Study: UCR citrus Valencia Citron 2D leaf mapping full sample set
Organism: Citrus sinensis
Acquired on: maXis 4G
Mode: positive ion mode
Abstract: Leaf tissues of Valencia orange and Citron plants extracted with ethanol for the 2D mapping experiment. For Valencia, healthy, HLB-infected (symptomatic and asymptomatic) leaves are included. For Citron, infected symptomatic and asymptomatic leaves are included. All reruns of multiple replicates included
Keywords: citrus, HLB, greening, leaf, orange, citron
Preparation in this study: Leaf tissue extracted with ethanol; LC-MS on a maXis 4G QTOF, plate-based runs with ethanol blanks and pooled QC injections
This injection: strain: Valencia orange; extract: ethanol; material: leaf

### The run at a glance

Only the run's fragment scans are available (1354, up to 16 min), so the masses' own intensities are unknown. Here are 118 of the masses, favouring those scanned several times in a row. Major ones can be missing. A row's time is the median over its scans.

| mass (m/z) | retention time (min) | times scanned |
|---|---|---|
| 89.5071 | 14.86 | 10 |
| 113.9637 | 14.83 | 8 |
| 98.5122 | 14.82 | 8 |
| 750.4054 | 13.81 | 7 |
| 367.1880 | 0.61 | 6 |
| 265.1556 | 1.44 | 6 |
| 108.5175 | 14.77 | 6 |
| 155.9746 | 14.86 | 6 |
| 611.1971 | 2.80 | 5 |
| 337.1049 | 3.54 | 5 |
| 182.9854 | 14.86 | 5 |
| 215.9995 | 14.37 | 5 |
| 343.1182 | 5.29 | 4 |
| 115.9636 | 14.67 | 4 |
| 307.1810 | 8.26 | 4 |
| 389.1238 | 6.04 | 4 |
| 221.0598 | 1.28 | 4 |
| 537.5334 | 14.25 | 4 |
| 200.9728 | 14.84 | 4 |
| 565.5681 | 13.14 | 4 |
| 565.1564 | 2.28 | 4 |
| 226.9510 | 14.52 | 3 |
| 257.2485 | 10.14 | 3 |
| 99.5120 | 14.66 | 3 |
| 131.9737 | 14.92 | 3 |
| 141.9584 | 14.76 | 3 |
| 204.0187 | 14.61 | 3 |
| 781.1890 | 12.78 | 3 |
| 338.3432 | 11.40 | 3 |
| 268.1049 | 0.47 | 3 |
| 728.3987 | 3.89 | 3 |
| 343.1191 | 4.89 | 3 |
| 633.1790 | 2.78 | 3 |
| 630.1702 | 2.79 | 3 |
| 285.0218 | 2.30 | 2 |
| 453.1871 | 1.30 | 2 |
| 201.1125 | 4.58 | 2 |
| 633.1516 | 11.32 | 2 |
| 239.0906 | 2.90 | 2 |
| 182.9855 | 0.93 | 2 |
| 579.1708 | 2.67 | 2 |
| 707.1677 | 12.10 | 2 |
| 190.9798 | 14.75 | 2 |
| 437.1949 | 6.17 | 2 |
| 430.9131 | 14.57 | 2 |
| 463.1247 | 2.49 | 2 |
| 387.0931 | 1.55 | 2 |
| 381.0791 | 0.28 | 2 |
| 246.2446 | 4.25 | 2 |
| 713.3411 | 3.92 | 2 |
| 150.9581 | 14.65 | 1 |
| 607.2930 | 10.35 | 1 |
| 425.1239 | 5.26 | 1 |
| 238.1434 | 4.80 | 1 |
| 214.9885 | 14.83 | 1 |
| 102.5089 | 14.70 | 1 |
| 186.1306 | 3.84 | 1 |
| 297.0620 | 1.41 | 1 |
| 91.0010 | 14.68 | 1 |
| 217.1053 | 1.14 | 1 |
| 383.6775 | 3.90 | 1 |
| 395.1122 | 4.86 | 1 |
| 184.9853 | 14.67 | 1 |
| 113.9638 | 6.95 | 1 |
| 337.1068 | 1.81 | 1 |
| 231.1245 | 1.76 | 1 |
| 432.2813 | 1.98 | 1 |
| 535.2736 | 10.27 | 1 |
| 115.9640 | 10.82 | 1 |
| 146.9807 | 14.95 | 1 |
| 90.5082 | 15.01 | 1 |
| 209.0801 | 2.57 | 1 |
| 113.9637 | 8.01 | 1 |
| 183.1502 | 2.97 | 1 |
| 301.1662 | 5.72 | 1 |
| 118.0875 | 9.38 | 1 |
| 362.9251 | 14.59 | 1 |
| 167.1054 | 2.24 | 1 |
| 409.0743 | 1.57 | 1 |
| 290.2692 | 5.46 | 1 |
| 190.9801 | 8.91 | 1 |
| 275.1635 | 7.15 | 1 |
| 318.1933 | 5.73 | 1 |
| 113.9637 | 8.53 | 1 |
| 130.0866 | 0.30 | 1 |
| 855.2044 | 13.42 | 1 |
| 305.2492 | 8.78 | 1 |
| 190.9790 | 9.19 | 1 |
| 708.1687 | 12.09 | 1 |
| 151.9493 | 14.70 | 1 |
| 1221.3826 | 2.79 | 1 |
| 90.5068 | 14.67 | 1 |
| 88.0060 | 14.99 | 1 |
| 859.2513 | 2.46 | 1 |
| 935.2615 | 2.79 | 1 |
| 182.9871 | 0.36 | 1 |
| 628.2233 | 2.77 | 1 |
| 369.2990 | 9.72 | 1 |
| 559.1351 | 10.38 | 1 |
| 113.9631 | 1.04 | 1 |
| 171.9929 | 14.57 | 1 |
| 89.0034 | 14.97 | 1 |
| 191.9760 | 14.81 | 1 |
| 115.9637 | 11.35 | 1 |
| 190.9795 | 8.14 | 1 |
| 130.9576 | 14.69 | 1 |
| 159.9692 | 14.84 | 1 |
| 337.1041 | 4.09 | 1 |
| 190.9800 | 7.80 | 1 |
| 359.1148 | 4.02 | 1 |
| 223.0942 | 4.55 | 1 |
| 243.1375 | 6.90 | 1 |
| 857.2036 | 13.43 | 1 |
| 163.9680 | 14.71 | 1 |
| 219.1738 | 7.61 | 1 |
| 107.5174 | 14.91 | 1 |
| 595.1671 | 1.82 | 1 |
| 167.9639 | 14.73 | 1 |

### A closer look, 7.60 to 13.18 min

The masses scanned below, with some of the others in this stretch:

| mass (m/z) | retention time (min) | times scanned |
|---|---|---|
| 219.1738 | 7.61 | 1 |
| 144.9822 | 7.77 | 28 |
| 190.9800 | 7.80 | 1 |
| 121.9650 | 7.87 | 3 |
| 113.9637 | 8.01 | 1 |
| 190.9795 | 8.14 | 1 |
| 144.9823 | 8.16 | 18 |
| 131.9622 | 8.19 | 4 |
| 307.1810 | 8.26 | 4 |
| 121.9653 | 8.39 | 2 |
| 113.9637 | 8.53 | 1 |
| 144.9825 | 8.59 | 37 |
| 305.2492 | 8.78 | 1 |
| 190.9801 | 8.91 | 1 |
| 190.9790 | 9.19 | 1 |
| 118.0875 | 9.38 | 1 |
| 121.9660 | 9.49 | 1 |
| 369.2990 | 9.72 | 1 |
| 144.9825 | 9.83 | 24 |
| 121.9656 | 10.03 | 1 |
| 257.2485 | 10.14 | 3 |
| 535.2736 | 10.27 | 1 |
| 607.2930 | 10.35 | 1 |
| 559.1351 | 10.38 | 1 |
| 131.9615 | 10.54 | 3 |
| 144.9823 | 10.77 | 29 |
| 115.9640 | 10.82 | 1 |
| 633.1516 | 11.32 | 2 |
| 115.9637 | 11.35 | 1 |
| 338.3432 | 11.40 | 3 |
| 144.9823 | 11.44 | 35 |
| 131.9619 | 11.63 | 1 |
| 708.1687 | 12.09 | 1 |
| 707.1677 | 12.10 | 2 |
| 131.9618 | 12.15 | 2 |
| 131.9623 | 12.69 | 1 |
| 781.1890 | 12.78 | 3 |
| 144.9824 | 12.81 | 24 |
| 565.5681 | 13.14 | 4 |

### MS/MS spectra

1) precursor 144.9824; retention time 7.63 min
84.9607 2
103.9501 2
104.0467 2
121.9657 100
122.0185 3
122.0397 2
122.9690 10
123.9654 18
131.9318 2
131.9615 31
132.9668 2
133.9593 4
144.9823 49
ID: Reads as inorganic or metal-containing ion.

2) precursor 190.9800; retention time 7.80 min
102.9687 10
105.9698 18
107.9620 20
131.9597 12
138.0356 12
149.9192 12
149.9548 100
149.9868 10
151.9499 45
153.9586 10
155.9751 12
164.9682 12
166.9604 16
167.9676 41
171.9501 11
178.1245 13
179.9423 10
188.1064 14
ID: Reads as inorganic or metal-containing ion. A better scan would help confirm this.

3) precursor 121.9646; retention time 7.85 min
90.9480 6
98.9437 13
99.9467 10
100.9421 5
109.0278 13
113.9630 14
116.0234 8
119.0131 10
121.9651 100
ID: Reads as inorganic or metal-containing ion. A better scan would help confirm this.

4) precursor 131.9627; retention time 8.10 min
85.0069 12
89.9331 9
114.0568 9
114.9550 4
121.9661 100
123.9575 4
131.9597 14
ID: Reads as inorganic or metal-containing ion. A better scan would help confirm this.

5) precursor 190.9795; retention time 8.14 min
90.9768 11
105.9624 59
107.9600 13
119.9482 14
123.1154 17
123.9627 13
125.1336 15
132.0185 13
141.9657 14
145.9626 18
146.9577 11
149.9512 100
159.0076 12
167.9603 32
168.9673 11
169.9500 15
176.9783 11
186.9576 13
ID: Reads as inorganic or metal-containing ion. A better scan would help confirm this.

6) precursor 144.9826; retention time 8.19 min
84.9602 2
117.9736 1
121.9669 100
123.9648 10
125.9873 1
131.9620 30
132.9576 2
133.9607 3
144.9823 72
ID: Reads as inorganic or metal-containing ion.

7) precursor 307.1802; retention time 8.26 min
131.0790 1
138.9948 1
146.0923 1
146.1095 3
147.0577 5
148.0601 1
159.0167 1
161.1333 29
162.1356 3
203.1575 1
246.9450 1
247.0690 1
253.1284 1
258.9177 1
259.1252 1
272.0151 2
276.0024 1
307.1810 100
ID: Composition C20H23N2O+; not identified further. A better scan would help confirm this.
Peak assignments:
  161.1333: C12H17+
  307.1810: C20H23N2O+ (precursor)

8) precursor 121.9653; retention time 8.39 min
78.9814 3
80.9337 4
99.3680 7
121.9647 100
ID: Reads as inorganic or metal-containing ion. A better scan would help confirm this.

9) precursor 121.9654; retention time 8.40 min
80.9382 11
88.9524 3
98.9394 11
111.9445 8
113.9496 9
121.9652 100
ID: Reads as inorganic or metal-containing ion. A better scan would help confirm this.

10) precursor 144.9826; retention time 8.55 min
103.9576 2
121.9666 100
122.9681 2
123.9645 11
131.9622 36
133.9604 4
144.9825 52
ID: Ion formula probably C2H7ClO3P+. A better scan would help confirm this. Some main peaks are unassigned, so the spectrum may be mixed.

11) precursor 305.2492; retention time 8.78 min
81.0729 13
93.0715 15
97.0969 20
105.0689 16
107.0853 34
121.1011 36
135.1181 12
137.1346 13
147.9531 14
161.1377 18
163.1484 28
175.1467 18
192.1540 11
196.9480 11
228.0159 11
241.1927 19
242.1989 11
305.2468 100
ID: Composition C20H33O2+; not identified further. A better scan would help confirm this.

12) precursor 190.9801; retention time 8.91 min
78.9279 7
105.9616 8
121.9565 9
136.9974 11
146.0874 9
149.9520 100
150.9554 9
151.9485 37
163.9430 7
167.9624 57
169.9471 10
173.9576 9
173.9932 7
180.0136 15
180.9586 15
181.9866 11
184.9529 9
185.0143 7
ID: Reads as inorganic or metal-containing ion. A better scan would help confirm this.

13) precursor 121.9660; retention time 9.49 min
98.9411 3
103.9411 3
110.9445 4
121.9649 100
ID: Reads as inorganic or metal-containing ion. A better scan would help confirm this.

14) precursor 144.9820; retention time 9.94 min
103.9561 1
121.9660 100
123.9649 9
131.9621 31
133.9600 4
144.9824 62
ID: Reads as inorganic or metal-containing ion.

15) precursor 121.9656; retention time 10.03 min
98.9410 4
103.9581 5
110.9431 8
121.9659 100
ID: Reads as inorganic or metal-containing ion.

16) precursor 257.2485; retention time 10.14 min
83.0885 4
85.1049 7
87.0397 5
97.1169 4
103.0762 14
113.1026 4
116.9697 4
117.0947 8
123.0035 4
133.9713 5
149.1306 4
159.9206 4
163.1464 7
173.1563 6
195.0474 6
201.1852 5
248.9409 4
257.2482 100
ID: Ion formula probably C16H33O2+.

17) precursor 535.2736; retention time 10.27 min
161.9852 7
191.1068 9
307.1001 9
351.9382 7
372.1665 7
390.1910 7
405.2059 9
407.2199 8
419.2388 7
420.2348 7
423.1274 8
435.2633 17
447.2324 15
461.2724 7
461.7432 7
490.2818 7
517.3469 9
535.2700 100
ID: Mass differences fit C2H2O3 to 461.2724. No confident formula. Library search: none.

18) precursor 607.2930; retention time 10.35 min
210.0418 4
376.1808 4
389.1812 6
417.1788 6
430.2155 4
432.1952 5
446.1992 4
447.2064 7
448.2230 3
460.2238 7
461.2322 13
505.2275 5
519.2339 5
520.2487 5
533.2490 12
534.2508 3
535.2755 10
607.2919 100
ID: Ion formula probably C36H39N4O5+. A better scan would help confirm this.
Peak assignments:
  376.1808: C26H22N3+
  389.1812: C19H25N4O5+
  417.1788: C25H25N2O4+
  430.2155: C31H28NO+
  432.1952: C30H26NO2+
  461.2322: C30H29N4O+
  519.2339: C32H31N4O3+ (C4H8O2 lost)
  520.2487: C34H34NO4+ (C2H5N3O lost)
  533.2490: C33H33N4O3+ (C3H6O2 lost)
  607.2919: C36H39N4O5+ (precursor)
Candidates for C36H38N4O5 [M+H]+, with the chance of each:
  C=CC1=C(C)C2=NC1=CC1=NC(=CC3=NC(=Cc4[nH]c(c(=C(C)O)c4C)=C2)C(C)=C3CCC(=O)OC)C(CCC(=O)OC)=C1C 15%
  C=CC1=C(C)C2=NC1=Cc1[nH]c(c(=C(C)O)c1C)=CC1=NC(=CC3=NC(=C2)C(C)=C3CCC(=O)OC)C(CCC(=O)OC)=C1C 13%
  C=Cc1c(C)c2cc3[nH]c(c(C)c3C=C)c(=O)c3nc(cc4[nH]c(cc1[nH]2)c(C)c4CCC(=O)OC)C(CCC(=O)OC)=C3C 8%
  C=Cc1c(C)c2cc3nc(cc4[nH]c(cc5nc(cc1[nH]2)C1(C)OC51C=C)c(C)c4CCC(=O)OC)C(CCC(=O)OC)=C3C 7%
  C=CC1=C(C)C2=NC1=CC1=C(O)C(C)(C=C)C(=CC3=NC(=CC4=NC(=C2)C(C)=C4CCC(=O)OC)C(CCC(=O)OC)=C3C)N1 4%
  other 53%

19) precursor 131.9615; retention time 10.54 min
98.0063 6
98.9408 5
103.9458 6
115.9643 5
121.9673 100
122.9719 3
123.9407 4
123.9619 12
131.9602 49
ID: Reads as inorganic or metal-containing ion.

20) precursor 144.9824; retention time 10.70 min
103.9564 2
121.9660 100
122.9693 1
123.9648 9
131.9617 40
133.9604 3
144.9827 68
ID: Reads as inorganic or metal-containing ion.

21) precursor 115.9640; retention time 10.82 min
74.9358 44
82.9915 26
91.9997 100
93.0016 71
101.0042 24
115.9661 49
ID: Reads as inorganic or metal-containing ion. A better scan would help confirm this.

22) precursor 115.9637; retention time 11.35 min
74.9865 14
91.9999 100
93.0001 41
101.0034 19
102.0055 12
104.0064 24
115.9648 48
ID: Reads as inorganic or metal-containing ion. A better scan would help confirm this.

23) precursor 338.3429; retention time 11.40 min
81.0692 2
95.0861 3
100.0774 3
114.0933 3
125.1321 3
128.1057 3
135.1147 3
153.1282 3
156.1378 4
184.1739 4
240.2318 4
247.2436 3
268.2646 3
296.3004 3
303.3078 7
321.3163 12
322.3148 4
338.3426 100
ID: Tentatively the lipid FA 22:1 amide (C22H43NO, [M+H]+).

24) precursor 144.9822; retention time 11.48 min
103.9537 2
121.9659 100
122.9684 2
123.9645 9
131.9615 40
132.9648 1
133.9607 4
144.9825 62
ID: Reads as inorganic or metal-containing ion.

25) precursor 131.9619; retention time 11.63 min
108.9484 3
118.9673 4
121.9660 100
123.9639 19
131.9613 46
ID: Reads as inorganic or metal-containing ion. A better scan would help confirm this.

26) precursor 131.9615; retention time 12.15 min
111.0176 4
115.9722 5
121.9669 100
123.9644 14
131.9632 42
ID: Reads as inorganic or metal-containing ion. A better scan would help confirm this.

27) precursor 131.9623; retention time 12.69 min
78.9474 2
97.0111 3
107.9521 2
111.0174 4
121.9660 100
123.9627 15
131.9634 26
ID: Reads as inorganic or metal-containing ion. A better scan would help confirm this.

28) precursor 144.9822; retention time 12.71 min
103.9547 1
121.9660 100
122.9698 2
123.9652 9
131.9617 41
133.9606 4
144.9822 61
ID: Reads as inorganic or metal-containing ion.

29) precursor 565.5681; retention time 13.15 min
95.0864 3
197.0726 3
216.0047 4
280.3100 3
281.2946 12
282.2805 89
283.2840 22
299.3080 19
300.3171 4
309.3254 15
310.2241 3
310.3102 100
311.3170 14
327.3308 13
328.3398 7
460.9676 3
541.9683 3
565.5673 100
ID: Likely N-[2-(hexadecanoylamino)ethyl]octadecanamide, CCCCCCCCCCCCCCCCCC(=O)NCCNC(=O)CCCCCCCCCCCCCCC or a close isomer (C36H72N2O2, [M+H]+).
Peak assignments:
  281.2946: C18H37N2+
  282.2805: C18H36NO+
  309.3254: C20H41N2+
  310.3102: C20H40NO+
  565.5673: C36H73N2O2+ (precursor)

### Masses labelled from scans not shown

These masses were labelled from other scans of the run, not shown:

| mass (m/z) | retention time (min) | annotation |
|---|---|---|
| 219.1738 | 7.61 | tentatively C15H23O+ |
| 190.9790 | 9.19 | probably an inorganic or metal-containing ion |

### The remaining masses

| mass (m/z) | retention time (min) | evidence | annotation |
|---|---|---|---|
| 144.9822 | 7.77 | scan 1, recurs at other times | probably an inorganic or metal-containing ion (perhaps background, or a peak's tail) |
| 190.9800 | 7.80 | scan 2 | probably an inorganic or metal-containing ion |
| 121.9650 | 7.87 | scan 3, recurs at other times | probably an inorganic or metal-containing ion (perhaps background, or a peak's tail) |
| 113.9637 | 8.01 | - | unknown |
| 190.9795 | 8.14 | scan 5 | probably an inorganic or metal-containing ion |
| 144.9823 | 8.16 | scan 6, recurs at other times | probably an inorganic or metal-containing ion (perhaps background, or a peak's tail) |
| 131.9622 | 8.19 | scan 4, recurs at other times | probably an inorganic or metal-containing ion (perhaps background, or a peak's tail) |
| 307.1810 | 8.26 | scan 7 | probably C20H23N2O+ |
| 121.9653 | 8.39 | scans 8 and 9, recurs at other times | probably an inorganic or metal-containing ion (perhaps background, or a peak's tail) |
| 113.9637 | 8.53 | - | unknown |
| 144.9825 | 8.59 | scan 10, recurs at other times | tentatively C2H7ClO3P+ (the spectrum may be mixed) (perhaps background, or a peak's tail) |
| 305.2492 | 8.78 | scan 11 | probably C20H33O2+ |
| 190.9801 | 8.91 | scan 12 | probably an inorganic or metal-containing ion |
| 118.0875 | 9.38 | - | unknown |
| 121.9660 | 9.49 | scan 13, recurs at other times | probably an inorganic or metal-containing ion (perhaps background, or a peak's tail) |
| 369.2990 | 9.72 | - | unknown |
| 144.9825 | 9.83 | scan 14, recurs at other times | probably an inorganic or metal-containing ion (perhaps background, or a peak's tail) |
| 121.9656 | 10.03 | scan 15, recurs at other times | probably an inorganic or metal-containing ion (perhaps background, or a peak's tail) |
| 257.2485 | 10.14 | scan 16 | tentatively C16H33O2+ |
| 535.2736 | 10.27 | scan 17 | unknown |
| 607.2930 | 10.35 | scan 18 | tentatively C36H39N4O5+ |
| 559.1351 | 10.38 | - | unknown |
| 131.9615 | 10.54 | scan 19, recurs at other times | probably an inorganic or metal-containing ion (perhaps background, or a peak's tail) |
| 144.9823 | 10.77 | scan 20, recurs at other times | probably an inorganic or metal-containing ion (perhaps background, or a peak's tail) |
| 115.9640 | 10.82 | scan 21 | probably an inorganic or metal-containing ion |
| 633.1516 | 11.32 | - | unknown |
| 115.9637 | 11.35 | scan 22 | probably an inorganic or metal-containing ion |
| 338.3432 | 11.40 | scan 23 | tentatively FA 22:1 amide, C22H43NO [M+H]+, usually a lab contaminant |
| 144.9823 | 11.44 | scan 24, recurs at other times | probably an inorganic or metal-containing ion (perhaps background, or a peak's tail) |
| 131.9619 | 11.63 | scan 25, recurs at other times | probably an inorganic or metal-containing ion (perhaps background, or a peak's tail) |
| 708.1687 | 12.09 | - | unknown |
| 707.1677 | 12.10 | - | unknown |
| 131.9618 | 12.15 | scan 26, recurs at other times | probably an inorganic or metal-containing ion (perhaps background, or a peak's tail) |
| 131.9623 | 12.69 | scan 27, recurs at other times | probably an inorganic or metal-containing ion (perhaps background, or a peak's tail) |
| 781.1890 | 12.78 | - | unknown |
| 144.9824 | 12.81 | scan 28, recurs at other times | probably an inorganic or metal-containing ion (perhaps background, or a peak's tail) |
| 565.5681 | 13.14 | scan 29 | likely N-[2-(hexadecanoylamino)ethyl]octadecanamide or an isomer, C36H72N2O2 [M+H]+, usually a lab contaminant |